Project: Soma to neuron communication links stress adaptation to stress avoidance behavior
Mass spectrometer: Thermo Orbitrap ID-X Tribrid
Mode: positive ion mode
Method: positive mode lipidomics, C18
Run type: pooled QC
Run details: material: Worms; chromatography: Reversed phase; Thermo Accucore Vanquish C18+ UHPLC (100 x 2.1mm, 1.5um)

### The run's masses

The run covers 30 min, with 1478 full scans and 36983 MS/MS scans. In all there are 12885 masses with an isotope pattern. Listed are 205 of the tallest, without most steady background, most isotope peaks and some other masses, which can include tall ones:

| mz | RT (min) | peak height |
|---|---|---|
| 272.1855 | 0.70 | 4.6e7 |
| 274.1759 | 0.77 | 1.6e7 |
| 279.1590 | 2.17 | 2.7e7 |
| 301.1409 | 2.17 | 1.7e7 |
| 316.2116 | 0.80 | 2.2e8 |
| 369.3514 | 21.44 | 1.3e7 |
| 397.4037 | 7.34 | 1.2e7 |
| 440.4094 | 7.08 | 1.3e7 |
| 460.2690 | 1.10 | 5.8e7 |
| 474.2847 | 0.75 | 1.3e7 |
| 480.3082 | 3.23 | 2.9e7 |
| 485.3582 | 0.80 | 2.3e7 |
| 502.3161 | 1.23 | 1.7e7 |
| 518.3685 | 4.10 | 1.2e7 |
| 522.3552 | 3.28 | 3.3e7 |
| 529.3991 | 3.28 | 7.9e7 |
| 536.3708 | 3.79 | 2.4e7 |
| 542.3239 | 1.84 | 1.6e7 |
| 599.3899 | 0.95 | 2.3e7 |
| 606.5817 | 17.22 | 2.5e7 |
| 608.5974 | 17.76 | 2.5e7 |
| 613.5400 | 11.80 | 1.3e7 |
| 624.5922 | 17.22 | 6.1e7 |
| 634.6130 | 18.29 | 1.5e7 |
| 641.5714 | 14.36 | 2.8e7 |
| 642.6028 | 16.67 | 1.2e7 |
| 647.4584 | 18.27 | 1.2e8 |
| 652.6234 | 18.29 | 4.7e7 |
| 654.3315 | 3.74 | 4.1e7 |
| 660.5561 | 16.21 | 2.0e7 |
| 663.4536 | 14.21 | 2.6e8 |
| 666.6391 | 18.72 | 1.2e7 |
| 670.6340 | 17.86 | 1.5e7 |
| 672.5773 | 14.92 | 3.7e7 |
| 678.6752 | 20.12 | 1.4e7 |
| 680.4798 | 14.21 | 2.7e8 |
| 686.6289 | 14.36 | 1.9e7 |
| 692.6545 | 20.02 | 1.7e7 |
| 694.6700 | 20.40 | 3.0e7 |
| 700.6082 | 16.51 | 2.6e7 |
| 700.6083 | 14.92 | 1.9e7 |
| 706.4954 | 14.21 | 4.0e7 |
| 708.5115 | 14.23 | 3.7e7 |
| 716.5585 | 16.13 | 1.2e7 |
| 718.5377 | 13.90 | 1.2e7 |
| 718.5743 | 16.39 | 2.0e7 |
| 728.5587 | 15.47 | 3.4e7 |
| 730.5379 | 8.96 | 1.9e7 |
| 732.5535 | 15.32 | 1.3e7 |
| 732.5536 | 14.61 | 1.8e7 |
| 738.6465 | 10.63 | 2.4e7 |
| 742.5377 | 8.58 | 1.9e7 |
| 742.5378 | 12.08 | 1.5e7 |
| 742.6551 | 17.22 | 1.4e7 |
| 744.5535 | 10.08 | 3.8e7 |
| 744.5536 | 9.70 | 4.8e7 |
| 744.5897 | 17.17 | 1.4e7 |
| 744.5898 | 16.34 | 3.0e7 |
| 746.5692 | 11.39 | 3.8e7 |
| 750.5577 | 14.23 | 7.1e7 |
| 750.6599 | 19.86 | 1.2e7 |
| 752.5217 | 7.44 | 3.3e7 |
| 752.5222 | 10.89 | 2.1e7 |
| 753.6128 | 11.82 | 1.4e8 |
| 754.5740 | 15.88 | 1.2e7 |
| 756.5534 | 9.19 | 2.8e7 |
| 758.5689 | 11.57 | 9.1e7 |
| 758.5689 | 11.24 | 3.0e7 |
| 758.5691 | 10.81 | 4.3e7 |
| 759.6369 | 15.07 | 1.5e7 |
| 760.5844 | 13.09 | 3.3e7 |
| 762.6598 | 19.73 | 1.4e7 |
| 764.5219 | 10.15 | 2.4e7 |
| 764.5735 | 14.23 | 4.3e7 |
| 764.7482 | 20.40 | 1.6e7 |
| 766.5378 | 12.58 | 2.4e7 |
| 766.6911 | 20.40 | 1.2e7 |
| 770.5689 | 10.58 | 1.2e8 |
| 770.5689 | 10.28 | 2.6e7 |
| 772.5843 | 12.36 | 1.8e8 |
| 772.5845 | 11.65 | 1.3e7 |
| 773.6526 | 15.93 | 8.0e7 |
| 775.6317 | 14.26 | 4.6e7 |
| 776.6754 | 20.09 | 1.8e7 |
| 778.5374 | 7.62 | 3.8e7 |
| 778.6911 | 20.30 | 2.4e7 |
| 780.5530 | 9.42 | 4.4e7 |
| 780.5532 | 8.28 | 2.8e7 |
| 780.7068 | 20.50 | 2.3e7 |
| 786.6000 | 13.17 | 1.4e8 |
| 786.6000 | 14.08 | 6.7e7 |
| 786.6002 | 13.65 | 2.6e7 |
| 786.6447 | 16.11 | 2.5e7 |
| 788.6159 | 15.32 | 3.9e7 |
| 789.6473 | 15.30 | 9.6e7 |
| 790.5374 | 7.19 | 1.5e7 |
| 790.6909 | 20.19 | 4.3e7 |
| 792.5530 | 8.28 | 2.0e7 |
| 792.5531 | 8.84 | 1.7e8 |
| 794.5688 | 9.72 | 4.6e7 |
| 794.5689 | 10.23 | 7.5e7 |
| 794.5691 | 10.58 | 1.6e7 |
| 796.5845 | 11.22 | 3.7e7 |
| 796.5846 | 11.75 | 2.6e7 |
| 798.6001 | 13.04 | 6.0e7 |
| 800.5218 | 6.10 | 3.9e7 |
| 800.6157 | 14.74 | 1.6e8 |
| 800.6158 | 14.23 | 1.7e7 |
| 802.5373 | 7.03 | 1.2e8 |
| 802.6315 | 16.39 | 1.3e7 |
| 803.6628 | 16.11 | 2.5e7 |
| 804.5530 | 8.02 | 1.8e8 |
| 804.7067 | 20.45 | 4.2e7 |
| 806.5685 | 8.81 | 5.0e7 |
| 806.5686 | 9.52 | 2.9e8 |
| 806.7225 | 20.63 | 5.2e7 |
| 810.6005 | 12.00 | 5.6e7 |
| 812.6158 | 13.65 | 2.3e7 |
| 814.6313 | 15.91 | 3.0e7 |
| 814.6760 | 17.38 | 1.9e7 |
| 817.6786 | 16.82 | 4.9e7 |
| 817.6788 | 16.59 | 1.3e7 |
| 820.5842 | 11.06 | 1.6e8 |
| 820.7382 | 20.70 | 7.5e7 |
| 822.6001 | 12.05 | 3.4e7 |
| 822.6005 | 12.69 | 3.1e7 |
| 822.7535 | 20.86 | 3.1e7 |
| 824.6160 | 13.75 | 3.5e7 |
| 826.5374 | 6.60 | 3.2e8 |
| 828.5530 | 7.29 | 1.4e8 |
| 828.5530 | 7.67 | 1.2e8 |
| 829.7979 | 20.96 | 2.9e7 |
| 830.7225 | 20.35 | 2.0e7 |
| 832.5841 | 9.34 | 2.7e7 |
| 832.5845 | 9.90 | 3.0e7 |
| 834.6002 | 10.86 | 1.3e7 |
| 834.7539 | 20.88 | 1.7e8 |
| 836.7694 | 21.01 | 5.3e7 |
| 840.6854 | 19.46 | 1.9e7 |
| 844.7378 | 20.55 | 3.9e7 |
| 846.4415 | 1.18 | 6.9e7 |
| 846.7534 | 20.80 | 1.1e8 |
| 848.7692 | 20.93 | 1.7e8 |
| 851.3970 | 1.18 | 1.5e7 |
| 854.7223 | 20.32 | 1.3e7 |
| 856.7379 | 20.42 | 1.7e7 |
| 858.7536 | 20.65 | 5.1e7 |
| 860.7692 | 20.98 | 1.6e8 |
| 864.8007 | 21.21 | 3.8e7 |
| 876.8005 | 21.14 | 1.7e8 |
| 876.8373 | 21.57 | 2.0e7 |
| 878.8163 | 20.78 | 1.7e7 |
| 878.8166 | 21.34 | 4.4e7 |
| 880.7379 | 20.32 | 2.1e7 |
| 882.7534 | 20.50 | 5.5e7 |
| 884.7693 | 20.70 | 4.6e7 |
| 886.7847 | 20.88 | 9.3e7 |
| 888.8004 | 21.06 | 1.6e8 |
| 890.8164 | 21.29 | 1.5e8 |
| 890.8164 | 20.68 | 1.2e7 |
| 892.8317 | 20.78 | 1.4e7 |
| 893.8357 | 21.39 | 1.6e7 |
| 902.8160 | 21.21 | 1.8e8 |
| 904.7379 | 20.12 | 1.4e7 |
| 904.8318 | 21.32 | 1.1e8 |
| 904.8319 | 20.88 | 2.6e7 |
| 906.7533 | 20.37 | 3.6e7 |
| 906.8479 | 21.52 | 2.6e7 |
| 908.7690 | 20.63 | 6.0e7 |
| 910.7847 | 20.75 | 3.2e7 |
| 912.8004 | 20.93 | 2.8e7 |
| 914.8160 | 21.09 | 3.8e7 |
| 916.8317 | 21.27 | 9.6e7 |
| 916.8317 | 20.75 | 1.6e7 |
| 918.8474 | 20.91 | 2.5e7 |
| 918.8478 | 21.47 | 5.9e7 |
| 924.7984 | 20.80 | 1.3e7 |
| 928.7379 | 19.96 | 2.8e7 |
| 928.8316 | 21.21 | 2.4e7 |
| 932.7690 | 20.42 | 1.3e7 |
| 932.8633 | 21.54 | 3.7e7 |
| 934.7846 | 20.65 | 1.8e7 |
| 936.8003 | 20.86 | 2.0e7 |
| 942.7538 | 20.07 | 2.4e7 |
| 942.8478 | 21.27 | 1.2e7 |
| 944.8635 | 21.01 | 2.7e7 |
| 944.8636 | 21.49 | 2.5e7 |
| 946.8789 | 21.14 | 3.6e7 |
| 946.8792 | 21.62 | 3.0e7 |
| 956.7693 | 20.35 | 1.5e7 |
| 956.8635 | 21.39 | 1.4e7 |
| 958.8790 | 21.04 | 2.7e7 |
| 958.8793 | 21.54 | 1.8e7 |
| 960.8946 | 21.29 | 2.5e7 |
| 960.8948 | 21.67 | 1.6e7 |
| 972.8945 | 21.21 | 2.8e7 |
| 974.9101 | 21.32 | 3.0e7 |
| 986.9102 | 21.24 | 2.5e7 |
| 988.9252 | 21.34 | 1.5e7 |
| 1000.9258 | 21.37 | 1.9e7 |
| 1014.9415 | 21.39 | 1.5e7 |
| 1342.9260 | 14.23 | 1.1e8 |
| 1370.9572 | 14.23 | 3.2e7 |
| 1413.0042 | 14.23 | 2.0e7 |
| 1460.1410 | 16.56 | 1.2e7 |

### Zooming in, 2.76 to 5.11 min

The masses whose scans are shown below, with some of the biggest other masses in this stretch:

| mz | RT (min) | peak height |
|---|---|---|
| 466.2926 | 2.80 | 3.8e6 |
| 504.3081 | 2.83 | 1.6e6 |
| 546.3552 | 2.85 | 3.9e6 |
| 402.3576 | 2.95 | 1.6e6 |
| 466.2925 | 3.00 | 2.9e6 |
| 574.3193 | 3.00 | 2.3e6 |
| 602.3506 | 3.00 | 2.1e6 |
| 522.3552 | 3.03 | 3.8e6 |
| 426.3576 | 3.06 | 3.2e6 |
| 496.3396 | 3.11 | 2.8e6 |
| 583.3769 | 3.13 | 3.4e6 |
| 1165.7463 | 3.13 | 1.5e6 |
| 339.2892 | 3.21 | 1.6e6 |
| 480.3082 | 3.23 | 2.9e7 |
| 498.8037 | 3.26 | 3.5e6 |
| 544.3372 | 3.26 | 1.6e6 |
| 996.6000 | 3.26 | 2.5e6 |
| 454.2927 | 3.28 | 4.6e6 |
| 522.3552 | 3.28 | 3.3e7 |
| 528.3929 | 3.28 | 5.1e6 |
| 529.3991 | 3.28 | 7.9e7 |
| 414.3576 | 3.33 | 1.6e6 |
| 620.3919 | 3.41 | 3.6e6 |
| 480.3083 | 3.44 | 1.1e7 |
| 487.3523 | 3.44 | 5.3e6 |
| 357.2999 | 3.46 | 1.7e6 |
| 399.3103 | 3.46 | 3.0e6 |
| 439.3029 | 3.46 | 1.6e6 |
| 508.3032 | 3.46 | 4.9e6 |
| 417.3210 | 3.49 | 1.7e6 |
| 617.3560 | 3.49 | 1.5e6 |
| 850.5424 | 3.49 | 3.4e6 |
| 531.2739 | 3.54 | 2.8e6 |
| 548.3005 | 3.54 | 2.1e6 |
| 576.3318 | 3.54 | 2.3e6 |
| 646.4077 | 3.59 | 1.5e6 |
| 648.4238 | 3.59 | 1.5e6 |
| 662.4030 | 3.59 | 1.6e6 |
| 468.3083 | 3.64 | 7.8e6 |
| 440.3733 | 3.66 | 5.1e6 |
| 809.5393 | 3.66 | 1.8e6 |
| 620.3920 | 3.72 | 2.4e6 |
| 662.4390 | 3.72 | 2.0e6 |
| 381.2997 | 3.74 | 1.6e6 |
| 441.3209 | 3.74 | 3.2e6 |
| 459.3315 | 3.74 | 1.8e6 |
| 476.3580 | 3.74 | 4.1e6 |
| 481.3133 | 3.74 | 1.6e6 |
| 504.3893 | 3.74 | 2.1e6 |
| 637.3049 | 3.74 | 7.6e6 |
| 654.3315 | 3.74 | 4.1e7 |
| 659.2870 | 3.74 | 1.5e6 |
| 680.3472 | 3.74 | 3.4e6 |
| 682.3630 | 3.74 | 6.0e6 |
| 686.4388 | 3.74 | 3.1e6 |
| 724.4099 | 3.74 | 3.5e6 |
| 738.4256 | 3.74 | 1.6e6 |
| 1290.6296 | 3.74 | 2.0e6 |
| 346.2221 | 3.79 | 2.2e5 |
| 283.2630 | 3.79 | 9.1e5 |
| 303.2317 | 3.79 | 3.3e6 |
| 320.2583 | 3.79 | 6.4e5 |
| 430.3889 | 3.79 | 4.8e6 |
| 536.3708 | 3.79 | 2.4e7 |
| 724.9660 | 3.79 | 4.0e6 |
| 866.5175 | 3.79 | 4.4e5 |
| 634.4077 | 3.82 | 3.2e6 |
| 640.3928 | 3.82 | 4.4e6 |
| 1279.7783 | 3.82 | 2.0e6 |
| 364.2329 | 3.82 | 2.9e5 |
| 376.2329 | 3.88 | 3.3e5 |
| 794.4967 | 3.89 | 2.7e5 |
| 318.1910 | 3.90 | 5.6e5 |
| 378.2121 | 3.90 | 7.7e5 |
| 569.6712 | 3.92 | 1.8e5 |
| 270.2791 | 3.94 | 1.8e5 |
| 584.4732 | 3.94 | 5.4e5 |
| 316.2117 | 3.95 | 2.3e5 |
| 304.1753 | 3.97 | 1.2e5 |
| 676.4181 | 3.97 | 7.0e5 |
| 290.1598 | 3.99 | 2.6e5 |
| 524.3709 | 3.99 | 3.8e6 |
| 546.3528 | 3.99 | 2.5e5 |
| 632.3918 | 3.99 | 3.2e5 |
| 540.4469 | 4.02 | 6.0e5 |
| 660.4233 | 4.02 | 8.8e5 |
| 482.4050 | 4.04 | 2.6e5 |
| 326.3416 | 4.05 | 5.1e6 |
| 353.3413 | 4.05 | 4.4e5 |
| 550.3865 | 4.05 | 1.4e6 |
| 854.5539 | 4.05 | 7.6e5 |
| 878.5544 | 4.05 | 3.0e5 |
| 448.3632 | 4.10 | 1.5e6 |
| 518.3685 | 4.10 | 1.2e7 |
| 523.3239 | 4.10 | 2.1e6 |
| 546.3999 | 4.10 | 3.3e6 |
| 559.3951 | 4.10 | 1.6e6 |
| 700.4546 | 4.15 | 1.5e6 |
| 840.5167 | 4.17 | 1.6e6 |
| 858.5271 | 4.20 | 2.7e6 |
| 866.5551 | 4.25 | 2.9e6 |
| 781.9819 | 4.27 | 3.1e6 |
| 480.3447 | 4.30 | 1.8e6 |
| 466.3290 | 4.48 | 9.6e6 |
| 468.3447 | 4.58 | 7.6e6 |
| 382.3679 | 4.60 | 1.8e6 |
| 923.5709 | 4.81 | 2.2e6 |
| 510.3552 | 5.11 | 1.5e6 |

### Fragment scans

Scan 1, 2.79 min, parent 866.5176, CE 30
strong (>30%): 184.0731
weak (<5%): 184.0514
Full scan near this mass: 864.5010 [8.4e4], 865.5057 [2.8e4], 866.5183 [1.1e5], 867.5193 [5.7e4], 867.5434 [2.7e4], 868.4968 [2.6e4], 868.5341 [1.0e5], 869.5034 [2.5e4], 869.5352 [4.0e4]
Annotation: Tentative composition C46H77NO12P+.
Peaks: m/z 184.0731 C5H15NO4P+
Ranked candidates for C46H76NO12P [M+H]+: CCC=CCC(O)C=CC=CC=CC=CC(O)C(O)CCCC(=O)OCC(COP(=O)([O-])OCC[N+](C)(C)C)OC(=O)CCCCCCCCc1oc(CCC)c(C)c1C (0.22); CCC=CCC(O)C=CC=CC=CC=CC(O)C(O)CCCC(=O)OC(COC(=O)CCCCCCCCc1oc(CCC)c(C)c1C)COP(=O)([O-])OCC[N+](C)(C)C (0.20); not listed (0.58)

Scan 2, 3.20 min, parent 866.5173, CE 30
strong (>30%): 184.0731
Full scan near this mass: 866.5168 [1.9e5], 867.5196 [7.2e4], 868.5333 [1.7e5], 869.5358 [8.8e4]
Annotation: Tentative composition C46H77NO12P+.
Peaks: m/z 184.0731 C5H15NO4P+
Ranked candidates for C46H76NO12P [M+H]+: CCC=CCC(O)C=CC=CC=CC=CC(O)C(O)CCCC(=O)OCC(COP(=O)([O-])OCC[N+](C)(C)C)OC(=O)CCCCCCCCc1oc(CCC)c(C)c1C (0.22); CCC=CCC(O)C=CC=CC=CC=CC(O)C(O)CCCC(=O)OC(COC(=O)CCCCCCCCc1oc(CCC)c(C)c1C)COP(=O)([O-])OCC[N+](C)(C)C (0.20); not listed (0.58)

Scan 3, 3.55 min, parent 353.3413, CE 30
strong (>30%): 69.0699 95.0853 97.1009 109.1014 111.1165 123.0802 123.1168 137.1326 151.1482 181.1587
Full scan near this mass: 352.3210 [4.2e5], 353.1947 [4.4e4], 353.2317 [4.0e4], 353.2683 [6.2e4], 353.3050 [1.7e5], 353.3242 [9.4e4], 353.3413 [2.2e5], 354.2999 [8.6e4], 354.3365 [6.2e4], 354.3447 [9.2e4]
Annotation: Ion C23H45O2+, likely [M+H]+ of C23H44O2; structure open. The spectrum may be mixed.
Peaks: m/z 69.0699 C5H9+; m/z 95.0853 C7H11+; m/z 97.1009 C7H13+; m/z 109.1014 C8H13+; m/z 111.1165 C8H15+; m/z 123.0802 C8H11O+; m/z 123.1168 C9H15+; m/z 137.1326 C10H17+; m/z 151.1482 C11H19+; m/z 181.1587 C12H21O+

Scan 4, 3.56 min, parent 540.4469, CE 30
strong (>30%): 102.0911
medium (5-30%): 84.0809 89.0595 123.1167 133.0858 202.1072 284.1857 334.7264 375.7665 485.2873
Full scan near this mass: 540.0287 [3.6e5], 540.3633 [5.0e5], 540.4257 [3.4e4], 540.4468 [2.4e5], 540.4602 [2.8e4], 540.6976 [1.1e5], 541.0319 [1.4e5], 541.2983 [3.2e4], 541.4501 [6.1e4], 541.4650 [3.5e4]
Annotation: Composition C28H62NO8+; not identified further. Class: Organooxygen compounds. This scan alone may not settle the call. The spectrum may be mixed.
Peaks: m/z 123.1167 C9H15+; m/z 202.1072 C9H16NO4+; m/z 284.1857 C15H26NO4+

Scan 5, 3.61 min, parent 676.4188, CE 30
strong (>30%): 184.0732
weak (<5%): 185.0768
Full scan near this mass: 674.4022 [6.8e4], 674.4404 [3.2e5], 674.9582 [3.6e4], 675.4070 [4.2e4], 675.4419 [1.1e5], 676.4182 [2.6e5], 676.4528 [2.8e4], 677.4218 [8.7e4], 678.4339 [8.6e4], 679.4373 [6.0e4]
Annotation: Probably PC 26:3;O2, C34H62NO10P, as [M+H]+.
Peaks: m/z 184.0732 C5H15NO4P+

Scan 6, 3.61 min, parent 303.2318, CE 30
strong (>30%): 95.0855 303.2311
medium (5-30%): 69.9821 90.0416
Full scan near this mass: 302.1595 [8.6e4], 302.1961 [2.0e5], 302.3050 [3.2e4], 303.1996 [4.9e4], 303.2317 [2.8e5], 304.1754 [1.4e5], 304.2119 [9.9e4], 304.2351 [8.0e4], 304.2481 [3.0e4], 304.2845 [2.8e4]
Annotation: Composition C20H31O2+; not identified further.
Peaks: m/z 95.0855 C7H11+; m/z 303.2311 C20H31O2+ (precursor)

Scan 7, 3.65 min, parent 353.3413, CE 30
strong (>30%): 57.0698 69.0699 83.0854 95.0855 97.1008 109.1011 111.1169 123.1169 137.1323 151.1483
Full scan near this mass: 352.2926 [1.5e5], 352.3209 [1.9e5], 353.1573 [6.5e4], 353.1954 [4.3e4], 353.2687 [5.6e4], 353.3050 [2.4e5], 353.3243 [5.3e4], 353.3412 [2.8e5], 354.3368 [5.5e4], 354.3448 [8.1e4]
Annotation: Composition C23H45O2+; not identified further.
Peaks: m/z 57.0698 C4H9+; m/z 69.0699 C5H9+; m/z 83.0854 C6H11+; m/z 95.0855 C7H11+; m/z 97.1008 C7H13+; m/z 109.1011 C8H13+; m/z 111.1169 C8H15+; m/z 123.1169 C9H15+; m/z 137.1323 C10H17+; m/z 151.1483 C11H19+

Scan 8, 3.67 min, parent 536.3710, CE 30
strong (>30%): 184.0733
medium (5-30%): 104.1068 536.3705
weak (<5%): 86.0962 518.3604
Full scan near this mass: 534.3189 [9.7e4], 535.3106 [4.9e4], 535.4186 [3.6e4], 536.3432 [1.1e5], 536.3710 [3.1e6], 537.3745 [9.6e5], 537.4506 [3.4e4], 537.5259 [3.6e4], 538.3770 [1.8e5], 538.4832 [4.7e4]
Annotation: Level 3: LPC 19:1 | C27H54NO7P | [M+H]+.
Peaks: m/z 104.1068 C5H14NO+; m/z 184.0733 C5H15NO4P+; m/z 536.3705 C27H55NO7P+ (precursor)

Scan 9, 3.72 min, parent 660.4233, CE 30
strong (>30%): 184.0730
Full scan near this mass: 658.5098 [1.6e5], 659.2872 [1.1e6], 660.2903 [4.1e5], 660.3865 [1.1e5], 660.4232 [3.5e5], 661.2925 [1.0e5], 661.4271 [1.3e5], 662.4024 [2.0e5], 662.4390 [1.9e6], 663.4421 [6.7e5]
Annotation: A weak lead: PS O-28:3, C34H62NO9P, [M+H]+. This scan alone may not settle the call. The spectrum may be mixed.
Peaks: m/z 184.0730 C5H15NO4P+

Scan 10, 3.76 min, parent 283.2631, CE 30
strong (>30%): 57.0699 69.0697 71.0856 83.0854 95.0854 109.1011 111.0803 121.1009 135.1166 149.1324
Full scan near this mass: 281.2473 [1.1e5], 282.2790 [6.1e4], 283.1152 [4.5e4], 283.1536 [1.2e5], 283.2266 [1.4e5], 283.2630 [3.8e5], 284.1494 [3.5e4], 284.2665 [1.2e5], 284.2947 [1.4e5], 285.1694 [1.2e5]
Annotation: Probably FA 18:1, C18H34O2, as [M+H]+.
Peaks: m/z 57.0699 C4H9+; m/z 69.0697 C5H9+; m/z 71.0856 C5H11+; m/z 83.0854 C6H11+; m/z 95.0854 C7H11+; m/z 109.1011 C8H13+; m/z 111.0803 C7H11O+; m/z 121.1009 C9H13+; m/z 135.1166 C10H15+; m/z 149.1324 C11H17+

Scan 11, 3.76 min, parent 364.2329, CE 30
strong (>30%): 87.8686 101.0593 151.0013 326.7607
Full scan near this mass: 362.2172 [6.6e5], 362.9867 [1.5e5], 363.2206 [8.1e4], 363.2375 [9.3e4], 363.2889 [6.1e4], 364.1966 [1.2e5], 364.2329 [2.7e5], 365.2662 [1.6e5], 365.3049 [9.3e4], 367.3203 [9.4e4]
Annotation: Tentative composition C17H34NO7+. This scan alone may not settle the call.
Peaks: m/z 101.0593 C5H9O2+

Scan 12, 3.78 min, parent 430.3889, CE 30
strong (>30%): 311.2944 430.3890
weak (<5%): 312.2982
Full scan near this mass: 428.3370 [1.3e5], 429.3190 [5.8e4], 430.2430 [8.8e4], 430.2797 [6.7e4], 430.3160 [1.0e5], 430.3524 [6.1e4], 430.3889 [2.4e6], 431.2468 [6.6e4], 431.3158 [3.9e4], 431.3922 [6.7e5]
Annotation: Tentative composition C25H52NO4+.
Peaks: m/z 311.2944 C20H39O2+; m/z 430.3890 C25H52NO4+ (precursor)
Ranked candidates for C25H52NO4 [M]+: bis(2-hydroxyethyl)-methyl-(2-octadecanoyloxyethyl)azanium, CCCCCCCCCCCCCCCCCC(=O)OCC[N+](C)(CCO)CCO (0.21); not listed (0.79)

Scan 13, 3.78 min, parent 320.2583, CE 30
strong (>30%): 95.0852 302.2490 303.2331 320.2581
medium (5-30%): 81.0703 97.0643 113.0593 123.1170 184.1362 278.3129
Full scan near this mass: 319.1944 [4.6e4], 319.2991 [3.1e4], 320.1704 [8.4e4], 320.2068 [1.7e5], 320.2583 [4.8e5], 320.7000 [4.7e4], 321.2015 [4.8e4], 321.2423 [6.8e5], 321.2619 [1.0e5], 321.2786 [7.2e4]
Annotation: Composition C20H34NO2+; not identified further. This ion alone may not settle the call.

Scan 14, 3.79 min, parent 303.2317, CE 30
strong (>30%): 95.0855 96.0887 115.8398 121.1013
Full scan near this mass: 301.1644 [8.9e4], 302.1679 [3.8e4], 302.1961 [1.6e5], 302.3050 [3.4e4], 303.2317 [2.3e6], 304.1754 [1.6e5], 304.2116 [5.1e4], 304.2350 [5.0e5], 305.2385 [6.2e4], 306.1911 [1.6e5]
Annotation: Composition C20H31O2+; not identified further.
Peaks: m/z 95.0855 C7H11+; m/z 121.1013 C9H13+

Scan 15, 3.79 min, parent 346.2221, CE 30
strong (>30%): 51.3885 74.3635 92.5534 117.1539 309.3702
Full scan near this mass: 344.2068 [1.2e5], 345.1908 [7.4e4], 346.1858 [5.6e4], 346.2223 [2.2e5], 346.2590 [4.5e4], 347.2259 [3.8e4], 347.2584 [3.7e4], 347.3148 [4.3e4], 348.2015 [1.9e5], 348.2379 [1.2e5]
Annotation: Composition C17H32NO6+; not identified further. This scan alone may not settle the call. Some main peaks are unassigned, so the spectrum may be mixed.

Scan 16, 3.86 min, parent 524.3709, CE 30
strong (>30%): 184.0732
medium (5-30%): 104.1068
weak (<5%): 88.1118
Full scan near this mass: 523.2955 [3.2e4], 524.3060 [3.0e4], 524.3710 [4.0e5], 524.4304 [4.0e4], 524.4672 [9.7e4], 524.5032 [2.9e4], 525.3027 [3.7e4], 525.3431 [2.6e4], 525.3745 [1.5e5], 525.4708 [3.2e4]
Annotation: lysophosphatidylcholine; LPC 18:0; C26H54NO7P; [M+H]+. The spectrum gives chain length, not branching or attachment site.
Peaks: m/z 104.1068 C5H14NO+; m/z 184.0732 C5H15NO4P+

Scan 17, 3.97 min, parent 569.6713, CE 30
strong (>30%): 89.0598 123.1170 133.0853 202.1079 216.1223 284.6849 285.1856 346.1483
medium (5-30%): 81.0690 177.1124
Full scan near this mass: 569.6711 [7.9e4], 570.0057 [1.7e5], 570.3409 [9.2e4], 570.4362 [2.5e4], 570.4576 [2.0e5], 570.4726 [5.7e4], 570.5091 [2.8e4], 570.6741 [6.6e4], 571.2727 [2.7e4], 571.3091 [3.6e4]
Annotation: Fragments with one fitting formula: 133.0853 C6H13O3+, 123.1170 C9H15+, 89.0598 C4H9O2+. The spectrum may be mixed.

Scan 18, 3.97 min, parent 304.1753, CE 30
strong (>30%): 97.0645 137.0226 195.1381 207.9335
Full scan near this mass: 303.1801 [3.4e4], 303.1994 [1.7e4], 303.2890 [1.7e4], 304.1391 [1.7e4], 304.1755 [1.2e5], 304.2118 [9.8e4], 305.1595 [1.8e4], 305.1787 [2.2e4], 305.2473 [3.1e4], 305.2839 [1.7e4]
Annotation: Tentative composition C14H26NO6+. The spectrum may be mixed.
Peaks: m/z 97.0645 C6H9O+; m/z 137.0226 C7H5O3+; m/z 195.1381 C12H19O2+

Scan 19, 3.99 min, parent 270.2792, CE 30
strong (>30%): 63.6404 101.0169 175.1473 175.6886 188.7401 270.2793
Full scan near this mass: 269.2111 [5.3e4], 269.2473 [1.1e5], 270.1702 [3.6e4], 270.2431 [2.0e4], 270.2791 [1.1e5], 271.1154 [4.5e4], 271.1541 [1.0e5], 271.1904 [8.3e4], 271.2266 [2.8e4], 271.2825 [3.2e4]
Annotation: Composition C17H36NO+; not identified further. This scan alone may not settle the call. Some main peaks are unassigned, so the spectrum may be mixed.

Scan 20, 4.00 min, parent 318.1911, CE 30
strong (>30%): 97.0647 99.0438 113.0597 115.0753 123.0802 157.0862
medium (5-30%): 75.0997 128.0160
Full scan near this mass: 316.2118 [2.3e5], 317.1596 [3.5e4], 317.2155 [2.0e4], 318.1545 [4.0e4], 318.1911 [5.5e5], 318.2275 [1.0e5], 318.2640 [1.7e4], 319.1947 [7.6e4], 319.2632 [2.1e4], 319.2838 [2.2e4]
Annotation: Tentative composition C15H28NO6+.
Peaks: m/z 97.0647 C6H9O+; m/z 99.0438 C5H7O2+; m/z 113.0597 C6H9O2+; m/z 115.0753 C6H11O2+; m/z 123.0802 C8H11O+; m/z 157.0862 C8H13O3+

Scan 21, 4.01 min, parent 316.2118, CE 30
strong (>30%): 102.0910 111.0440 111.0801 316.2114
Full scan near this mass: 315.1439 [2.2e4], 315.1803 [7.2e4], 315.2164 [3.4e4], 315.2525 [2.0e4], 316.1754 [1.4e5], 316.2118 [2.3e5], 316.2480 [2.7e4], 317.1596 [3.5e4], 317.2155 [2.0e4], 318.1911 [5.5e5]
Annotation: Tentative composition C16H30NO5+.
Peaks: m/z 102.0910 C5H12NO+; m/z 111.0440 C6H7O2+; m/z 111.0801 C7H11O+; m/z 316.2114 C16H30NO5+ (precursor)

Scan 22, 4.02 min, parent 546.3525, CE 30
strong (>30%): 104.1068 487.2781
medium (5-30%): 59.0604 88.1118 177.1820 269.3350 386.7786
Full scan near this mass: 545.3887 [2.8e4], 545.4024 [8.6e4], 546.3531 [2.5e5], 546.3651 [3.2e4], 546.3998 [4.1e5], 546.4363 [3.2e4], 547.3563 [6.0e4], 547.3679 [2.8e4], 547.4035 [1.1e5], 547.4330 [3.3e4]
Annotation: Appears at about the same time as scan 16, and the two masses fit one molecule, C26H54NO7P, as [M+H]+ there and [M+Na]+ here. So this ion is probably C26H54NNaO7P+.
Peaks: m/z 88.1118 C5H14N+; m/z 104.1068 C5H14NO+; m/z 487.2781 C23H45NaO7P+

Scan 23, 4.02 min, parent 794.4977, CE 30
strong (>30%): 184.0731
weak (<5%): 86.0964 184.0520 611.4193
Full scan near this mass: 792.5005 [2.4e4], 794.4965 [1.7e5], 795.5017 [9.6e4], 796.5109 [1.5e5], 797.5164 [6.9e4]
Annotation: Probably PS 37:6, C43H72NO10P, as [M+H]+.
Peaks: m/z 86.0964 C5H12N+; m/z 184.0731 C5H15NO4P+

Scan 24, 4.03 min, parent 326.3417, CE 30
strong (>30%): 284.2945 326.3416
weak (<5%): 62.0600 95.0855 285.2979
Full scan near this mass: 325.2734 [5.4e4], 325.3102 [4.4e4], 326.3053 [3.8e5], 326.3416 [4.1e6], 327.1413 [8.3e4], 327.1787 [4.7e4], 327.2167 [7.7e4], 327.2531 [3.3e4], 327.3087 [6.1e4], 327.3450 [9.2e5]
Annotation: Ion C21H44NO+, likely [M+H]+ of C21H43NO; structure open.
Peaks: m/z 62.0600 C2H8NO+; m/z 284.2945 C18H38NO+; m/z 326.3416 C21H44NO+ (precursor)
Ranked candidates for C21H43NO [M+H]+: N-propan-2-yloctadecanamide, CCCCCCCCCCCCCCCCCC(=O)NC(C)C (0.22); not listed (0.78)

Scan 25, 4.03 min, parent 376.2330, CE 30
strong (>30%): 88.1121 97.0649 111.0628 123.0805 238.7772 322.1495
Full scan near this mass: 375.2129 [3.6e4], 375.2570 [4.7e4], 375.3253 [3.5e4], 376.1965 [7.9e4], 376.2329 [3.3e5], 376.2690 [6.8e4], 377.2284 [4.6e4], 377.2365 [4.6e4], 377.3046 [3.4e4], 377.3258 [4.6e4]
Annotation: Tentative composition C18H34NO7+. This scan alone may not settle the call.
Peaks: m/z 88.1121 C5H14N+; m/z 97.0649 C6H9O+; m/z 123.0805 C8H11O+

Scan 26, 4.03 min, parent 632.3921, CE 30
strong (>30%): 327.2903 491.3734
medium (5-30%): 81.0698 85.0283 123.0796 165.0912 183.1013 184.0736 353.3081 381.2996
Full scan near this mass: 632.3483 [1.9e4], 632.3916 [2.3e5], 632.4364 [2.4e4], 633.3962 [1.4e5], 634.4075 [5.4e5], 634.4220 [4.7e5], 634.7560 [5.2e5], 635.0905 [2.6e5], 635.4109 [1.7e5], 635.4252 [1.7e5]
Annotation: Tentative composition C32H59NO9P+. This ion alone may not settle the call.
Peaks: m/z 81.0698 C6H9+; m/z 85.0283 C4H5O2+; m/z 123.0796 C8H11O+; m/z 165.0912 C10H13O2+; m/z 183.1013 C10H15O3+; m/z 184.0736 C5H15NO4P+; m/z 381.2996 C23H41O4+; m/z 491.3734 C30H51O5+

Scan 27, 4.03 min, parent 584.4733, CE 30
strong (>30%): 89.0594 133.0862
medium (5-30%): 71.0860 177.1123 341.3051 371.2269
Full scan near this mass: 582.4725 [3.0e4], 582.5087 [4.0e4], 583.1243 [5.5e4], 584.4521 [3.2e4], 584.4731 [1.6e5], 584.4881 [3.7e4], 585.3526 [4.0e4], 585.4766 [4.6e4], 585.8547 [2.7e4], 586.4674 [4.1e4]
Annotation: Tentatively CCCCCCCCCCCCCCOCCOCCOCCOCCOCCOCCOCCOCCO or a related isomer (C30H62O9, [M+NH4]+). Class: Organooxygen compounds.
Peaks: m/z 71.0860 C5H11+; m/z 89.0594 C4H9O2+; m/z 133.0862 C6H13O3+; m/z 177.1123 C8H17O4+; m/z 371.2269 C16H35O9+

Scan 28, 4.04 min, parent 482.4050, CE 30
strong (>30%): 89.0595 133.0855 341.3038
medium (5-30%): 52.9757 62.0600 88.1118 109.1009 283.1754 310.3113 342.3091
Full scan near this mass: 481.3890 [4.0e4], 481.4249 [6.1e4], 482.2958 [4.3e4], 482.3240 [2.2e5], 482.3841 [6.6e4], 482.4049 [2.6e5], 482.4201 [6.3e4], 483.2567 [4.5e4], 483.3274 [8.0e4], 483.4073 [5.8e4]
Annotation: Ion C25H56NO7+, likely [M+NH4]+ of C25H52O7; structure open. Some main peaks are unassigned, so the spectrum may be mixed. The spectrum may be mixed.

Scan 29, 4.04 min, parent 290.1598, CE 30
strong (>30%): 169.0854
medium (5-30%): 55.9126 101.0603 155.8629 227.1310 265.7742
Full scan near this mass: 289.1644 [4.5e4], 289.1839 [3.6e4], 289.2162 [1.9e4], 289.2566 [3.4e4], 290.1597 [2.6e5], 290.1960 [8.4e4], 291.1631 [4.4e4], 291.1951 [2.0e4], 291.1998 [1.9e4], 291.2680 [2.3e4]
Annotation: Composition C13H24NO6+; not identified further. This scan alone may not settle the call.
Peaks: m/z 101.0603 C5H9O2+; m/z 169.0854 C9H13O3+

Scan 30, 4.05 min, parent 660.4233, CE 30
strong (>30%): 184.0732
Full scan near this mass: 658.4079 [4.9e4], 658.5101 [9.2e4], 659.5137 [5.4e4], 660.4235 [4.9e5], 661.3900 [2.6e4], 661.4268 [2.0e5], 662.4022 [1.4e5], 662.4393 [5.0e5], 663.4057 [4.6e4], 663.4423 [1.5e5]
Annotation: Formula candidates: C34H63NO9P+ 0.74.

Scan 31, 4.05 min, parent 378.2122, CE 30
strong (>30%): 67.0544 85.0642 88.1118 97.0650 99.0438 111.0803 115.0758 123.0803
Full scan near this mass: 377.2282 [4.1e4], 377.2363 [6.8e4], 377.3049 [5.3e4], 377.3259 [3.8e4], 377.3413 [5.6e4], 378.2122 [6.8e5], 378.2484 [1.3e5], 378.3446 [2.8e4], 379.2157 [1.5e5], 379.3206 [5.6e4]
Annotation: Composition C17H32NO8+; not identified further. This scan alone may not settle the call.
Peaks: m/z 67.0544 C5H7+; m/z 85.0642 C5H9O+; m/z 97.0650 C6H9O+; m/z 99.0438 C5H7O2+; m/z 111.0803 C7H11O+; m/z 115.0758 C6H11O2+; m/z 123.0803 C8H11O+

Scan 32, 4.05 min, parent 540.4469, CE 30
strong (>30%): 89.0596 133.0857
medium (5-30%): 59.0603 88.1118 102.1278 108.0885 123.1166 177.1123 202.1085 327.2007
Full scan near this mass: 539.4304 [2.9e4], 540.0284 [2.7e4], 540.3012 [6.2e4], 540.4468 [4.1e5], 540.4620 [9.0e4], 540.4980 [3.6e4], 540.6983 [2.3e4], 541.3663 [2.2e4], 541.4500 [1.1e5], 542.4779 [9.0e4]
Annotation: Tentatively CCCCCCCCCCCCCCOCCOCCOCCOCCOCCOCCOCCO or a related isomer (C28H58O8, [M+NH4]+). Class: Organooxygen compounds.
Peaks: m/z 123.1166 C9H15+; m/z 327.2007 C14H31O8+

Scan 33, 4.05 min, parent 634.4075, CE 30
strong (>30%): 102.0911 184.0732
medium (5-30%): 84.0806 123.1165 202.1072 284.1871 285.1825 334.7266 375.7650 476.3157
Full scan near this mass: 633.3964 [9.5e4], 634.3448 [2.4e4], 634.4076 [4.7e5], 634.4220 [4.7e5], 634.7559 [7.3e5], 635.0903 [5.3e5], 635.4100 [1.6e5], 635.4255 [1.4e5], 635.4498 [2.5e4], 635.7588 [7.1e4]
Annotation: A weak lead: PC 24:2;O, C32H60NO9P, [M+H]+. This scan alone may not settle the call. The spectrum may be mixed.
Peaks: m/z 84.0806 C5H10N+; m/z 102.0911 C5H12NO+; m/z 123.1165 C9H15+; m/z 184.0732 C5H15NO4P+; m/z 202.1072 C9H16NO4+; m/z 285.1825 C12H30O5P+

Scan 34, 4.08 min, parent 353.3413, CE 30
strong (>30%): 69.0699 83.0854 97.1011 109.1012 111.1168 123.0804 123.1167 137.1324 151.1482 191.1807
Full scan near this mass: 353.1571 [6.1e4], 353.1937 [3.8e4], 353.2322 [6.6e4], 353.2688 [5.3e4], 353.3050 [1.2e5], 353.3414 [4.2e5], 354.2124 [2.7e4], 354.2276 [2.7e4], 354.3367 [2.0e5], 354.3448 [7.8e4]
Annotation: Ion C23H45O2+, likely [M+H]+ of C23H44O2; structure open.
Peaks: m/z 69.0699 C5H9+; m/z 83.0854 C6H11+; m/z 97.1011 C7H13+; m/z 109.1012 C8H13+; m/z 111.1168 C8H15+; m/z 123.0804 C8H11O+; m/z 123.1167 C9H15+; m/z 137.1324 C10H17+; m/z 151.1482 C11H19+

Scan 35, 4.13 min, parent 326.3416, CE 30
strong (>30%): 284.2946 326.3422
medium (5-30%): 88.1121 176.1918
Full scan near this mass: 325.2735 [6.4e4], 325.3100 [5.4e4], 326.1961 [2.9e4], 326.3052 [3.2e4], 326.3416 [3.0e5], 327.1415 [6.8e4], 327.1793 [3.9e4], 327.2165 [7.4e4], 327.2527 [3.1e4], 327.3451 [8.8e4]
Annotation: Composition C21H44NO+; not identified further.
Peaks: m/z 88.1121 C5H14N+; m/z 284.2946 C18H38NO+; m/z 326.3422 C21H44NO+ (precursor)
Ranked candidates for C21H43NO [M+H]+: N-ethyl-N-propan-2-ylhexadecanamide, CCCCCCCCCCCCCCCC(=O)N(CC)C(C)C (0.07); N-propan-2-yloctadecanamide, CCCCCCCCCCCCCCCCCC(=O)NC(C)C (0.06); not listed (0.87)

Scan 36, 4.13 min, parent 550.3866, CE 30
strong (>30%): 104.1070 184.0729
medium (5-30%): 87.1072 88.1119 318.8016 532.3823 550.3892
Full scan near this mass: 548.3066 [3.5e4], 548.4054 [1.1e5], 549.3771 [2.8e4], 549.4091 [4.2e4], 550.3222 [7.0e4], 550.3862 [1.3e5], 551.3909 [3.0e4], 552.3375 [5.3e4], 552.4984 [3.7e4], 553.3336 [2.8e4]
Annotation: Level 3: LPC 20:1 | C28H56NO7P | [M+H]+.
Peaks: m/z 88.1119 C5H14N+; m/z 104.1070 C5H14NO+; m/z 184.0729 C5H15NO4P+; m/z 550.3892 C28H57NO7P+ (precursor)

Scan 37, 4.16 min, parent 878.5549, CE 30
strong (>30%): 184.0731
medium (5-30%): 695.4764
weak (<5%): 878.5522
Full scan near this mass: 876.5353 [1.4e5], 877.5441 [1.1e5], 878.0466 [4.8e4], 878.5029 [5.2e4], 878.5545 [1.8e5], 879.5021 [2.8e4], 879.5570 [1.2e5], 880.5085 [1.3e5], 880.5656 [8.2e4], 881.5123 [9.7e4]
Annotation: Tentative composition C48H81NO11P+.
Peaks: m/z 184.0731 C5H15NO4P+; m/z 695.4764 C43H68O5P+; m/z 878.5522 C48H81NO11P+ (precursor)

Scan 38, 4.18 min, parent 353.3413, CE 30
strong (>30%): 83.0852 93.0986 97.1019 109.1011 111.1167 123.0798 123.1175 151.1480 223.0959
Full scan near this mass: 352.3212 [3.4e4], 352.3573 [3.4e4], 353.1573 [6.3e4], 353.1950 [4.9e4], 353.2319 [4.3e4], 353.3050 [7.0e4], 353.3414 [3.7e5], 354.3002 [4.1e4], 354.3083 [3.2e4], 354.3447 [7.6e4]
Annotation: Composition C23H45O2+; not identified further.
Peaks: m/z 83.0852 C6H11+; m/z 97.1019 C7H13+; m/z 109.1011 C8H13+; m/z 111.1167 C8H15+; m/z 123.0798 C8H11O+; m/z 123.1175 C9H15+; m/z 151.1480 C11H19+

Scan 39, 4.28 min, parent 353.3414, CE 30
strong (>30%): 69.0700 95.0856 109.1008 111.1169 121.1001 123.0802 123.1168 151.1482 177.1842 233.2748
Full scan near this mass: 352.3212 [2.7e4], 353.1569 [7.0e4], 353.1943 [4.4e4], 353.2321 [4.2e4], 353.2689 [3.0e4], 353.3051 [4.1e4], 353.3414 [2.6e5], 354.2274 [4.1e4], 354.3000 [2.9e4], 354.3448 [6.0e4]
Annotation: Composition C23H45O2+; not identified further.
Peaks: m/z 69.0700 C5H9+; m/z 95.0856 C7H11+; m/z 109.1008 C8H13+; m/z 111.1169 C8H15+; m/z 121.1001 C9H13+; m/z 123.0802 C8H11O+; m/z 123.1168 C9H15+; m/z 151.1482 C11H19+

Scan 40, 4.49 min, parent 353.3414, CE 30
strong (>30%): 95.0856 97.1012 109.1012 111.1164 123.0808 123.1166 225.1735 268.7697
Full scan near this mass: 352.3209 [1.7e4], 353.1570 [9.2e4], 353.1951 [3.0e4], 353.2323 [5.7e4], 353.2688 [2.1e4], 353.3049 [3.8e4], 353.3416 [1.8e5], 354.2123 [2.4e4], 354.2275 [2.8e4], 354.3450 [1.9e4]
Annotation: Composition C23H45O2+; not identified further.
Peaks: m/z 95.0856 C7H11+; m/z 97.1012 C7H13+; m/z 109.1012 C8H13+; m/z 111.1164 C8H15+; m/z 123.0808 C8H11O+; m/z 123.1166 C9H15+

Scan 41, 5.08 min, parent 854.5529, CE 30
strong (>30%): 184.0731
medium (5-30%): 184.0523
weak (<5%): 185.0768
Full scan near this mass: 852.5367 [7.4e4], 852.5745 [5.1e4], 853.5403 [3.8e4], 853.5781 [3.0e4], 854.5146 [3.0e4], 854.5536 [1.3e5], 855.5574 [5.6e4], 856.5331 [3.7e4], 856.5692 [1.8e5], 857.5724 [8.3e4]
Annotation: Tentative composition C44H82NNaO11P+. This ion alone may not settle the call.

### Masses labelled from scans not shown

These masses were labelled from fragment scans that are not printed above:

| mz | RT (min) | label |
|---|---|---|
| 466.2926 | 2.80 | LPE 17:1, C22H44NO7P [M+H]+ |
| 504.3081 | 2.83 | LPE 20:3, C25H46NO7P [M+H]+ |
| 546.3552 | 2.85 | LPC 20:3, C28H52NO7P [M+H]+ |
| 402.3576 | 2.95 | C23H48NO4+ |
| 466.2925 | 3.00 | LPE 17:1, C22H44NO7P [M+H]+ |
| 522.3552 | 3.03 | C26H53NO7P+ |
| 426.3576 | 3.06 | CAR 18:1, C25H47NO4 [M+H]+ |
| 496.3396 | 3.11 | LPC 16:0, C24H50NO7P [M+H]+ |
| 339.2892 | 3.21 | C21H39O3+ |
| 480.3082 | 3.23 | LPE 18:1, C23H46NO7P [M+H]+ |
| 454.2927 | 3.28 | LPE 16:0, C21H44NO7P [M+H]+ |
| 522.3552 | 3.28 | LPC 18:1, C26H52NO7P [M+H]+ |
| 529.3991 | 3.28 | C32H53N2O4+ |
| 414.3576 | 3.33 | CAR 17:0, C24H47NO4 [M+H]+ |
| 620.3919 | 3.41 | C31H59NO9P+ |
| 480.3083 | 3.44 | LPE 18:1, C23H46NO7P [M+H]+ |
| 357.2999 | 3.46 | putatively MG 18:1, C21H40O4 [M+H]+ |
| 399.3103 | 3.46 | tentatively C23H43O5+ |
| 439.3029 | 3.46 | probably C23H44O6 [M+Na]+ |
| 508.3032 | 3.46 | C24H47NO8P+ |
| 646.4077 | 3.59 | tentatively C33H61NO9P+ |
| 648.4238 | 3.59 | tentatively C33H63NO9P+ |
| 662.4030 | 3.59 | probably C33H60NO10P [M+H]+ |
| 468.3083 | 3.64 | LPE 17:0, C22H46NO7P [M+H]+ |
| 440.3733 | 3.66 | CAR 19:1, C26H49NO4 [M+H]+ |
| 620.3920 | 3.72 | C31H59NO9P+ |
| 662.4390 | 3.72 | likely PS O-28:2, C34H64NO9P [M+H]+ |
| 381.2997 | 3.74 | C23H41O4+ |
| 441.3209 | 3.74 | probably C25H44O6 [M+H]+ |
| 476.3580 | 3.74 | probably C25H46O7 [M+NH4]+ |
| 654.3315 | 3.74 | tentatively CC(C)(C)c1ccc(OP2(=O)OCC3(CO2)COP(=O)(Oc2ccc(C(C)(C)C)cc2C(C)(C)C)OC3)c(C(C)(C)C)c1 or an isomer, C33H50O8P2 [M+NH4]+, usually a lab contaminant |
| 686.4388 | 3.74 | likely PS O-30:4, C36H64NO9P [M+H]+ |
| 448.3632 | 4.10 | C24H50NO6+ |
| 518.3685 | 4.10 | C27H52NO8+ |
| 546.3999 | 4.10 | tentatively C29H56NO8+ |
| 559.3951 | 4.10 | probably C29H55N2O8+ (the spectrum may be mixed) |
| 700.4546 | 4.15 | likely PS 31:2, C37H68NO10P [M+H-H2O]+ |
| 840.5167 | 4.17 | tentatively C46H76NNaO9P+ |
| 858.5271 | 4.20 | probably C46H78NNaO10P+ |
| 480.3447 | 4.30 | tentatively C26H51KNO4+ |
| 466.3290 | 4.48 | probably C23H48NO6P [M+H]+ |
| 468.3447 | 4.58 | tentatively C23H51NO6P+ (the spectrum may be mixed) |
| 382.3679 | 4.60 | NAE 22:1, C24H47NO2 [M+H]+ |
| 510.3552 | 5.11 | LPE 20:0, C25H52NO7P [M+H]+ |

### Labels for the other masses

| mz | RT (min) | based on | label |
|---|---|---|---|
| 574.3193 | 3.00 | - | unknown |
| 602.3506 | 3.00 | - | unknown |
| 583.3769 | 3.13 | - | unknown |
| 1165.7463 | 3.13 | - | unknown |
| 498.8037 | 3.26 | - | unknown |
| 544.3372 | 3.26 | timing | probably [M+Na]+ of the molecule that gives 522.3552 (LPC 18:1) |
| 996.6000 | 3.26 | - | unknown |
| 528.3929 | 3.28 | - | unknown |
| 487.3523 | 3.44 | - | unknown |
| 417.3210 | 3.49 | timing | probably [M+H]+ of the molecule that gives 439.3029 (C23H44O6) |
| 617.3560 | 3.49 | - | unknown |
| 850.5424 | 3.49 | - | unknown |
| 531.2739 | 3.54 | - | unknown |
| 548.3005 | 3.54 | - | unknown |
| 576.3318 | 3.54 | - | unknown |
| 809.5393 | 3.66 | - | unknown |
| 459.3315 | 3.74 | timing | probably [M+H]+ of the molecule that gives 476.3580 (C25H46O7) |
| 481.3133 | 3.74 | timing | probably [M+Na]+ of the molecule that gives 476.3580 (C25H46O7) |
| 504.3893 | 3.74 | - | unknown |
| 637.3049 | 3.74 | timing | probably [M+H]+ of the molecule that gives 654.3315 (C33H50O8P2), usually a lab contaminant |
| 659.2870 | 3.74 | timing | probably [M+Na]+ of the molecule that gives 654.3315 (C33H50O8P2), usually a lab contaminant |
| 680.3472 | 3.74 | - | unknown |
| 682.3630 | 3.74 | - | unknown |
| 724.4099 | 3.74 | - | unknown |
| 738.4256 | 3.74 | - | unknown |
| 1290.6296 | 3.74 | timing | probably [2M+NH4]+ of the molecule that gives 654.3315 (C33H50O8P2), usually a lab contaminant |
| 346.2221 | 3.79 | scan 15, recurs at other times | probably C17H32NO6+ (the spectrum may be mixed) (perhaps background, or a peak's tail) |
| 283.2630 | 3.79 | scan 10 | likely FA 18:1, C18H34O2 [M+H]+ |
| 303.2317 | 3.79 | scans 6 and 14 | C20H31O2+ |
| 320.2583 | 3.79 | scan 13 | probably C20H34NO2+ |
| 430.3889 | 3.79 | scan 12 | tentatively C25H52NO4+ |
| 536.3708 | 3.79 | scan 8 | LPC 19:1, C27H54NO7P [M+H]+ |
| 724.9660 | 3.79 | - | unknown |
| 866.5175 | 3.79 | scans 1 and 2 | tentatively C46H77NO12P+ |
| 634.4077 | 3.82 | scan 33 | tentatively PC 24:2;O, C32H60NO9P [M+H]+ (the spectrum may be mixed) |
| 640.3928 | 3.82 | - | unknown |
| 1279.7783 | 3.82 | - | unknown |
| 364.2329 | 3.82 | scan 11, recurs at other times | tentatively C17H34NO7+ (perhaps background, or a peak's tail) |
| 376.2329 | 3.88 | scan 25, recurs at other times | tentatively C18H34NO7+ (perhaps background, or a peak's tail) |
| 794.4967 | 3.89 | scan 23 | likely PS 37:6, C43H72NO10P [M+H]+ |
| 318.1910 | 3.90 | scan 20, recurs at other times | tentatively C15H28NO6+ (perhaps background, or a peak's tail) |
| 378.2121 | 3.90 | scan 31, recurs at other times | probably C17H32NO8+ (perhaps background, or a peak's tail) |
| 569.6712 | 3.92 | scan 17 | unknown |
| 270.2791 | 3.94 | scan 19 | probably C17H36NO+ (the spectrum may be mixed) |
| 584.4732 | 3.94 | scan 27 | tentatively CCCCCCCCCCCCCCOCCOCCOCCOCCOCCOCCOCCOCCO or an isomer, C30H62O9 [M+NH4]+, usually a lab contaminant |
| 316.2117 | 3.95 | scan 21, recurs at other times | tentatively C16H30NO5+ (perhaps background, or a peak's tail) |
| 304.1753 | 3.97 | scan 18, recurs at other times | tentatively C14H26NO6+ (the spectrum may be mixed) (perhaps background, or a peak's tail) |
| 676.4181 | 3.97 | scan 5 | likely PC 26:3;O2, C34H62NO10P [M+H]+ |
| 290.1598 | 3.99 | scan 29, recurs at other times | probably C13H24NO6+ (perhaps background, or a peak's tail) |
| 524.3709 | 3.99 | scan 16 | LPC 18:0, C26H54NO7P [M+H]+ |
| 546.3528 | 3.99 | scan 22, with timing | probably [M+Na]+ of the molecule that gives 524.3709 (LPC 18:0) |
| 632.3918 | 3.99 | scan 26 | tentatively C32H59NO9P+ |
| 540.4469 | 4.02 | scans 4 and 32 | tentatively CCCCCCCCCCCCCCOCCOCCOCCOCCOCCOCCOCCO or an isomer, C28H58O8 [M+NH4]+, usually a lab contaminant |
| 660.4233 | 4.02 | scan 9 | tentatively PS O-28:3, C34H62NO9P [M+H]+ (the spectrum may be mixed) |
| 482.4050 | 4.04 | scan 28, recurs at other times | probably C25H52O7 [M+NH4]+ (the spectrum may be mixed) (perhaps background, or a peak's tail) |
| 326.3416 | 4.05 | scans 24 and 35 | probably C21H43NO [M+H]+ |
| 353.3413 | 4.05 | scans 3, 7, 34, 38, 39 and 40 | probably C23H44O2 [M+H]+ (the spectrum may be mixed) |
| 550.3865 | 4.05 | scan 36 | LPC 20:1, C28H56NO7P [M+H]+ |
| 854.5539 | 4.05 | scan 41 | tentatively C44H82NNaO11P+ |
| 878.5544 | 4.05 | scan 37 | tentatively C48H81NO11P+ |
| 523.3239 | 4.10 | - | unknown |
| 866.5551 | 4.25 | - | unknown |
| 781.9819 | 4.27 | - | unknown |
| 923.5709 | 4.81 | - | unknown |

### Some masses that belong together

- At 3.28 min, 2 masses probably come from one molecule, LPC 18:1 (C26H52NO7P): 522.3552 [M+H]+ and 544.3372 [M+Na]+.
- At 3.46 min, 2 masses probably come from one molecule, C23H44O6: 439.3029 [M+Na]+ and 417.3210 [M+H]+.
- At 3.74 min, 4 masses probably come from one molecule, tentatively CC(C)(C)c1ccc(OP2(=O)OCC3(CO2)COP(=O)(Oc2ccc(C(C)(C)C)cc2C(C)(C)C)OC3)c(C(C)(C)C)c1 or an isomer (C33H50O8P2), usually a lab contaminant: 654.3315 [M+NH4]+, 637.3049 [M+H]+, 659.2870 [M+Na]+ and 1290.6296 [2M+NH4]+.
- At 3.74 min, 3 masses probably come from one molecule, C25H46O7: 476.3580 [M+NH4]+, 459.3315 [M+H]+ and 481.3133 [M+Na]+.
- At 3.99 min, 2 masses probably come from one molecule, LPC 18:0 (C26H54NO7P): 524.3709 [M+H]+ and 546.3528 [M+Na]+.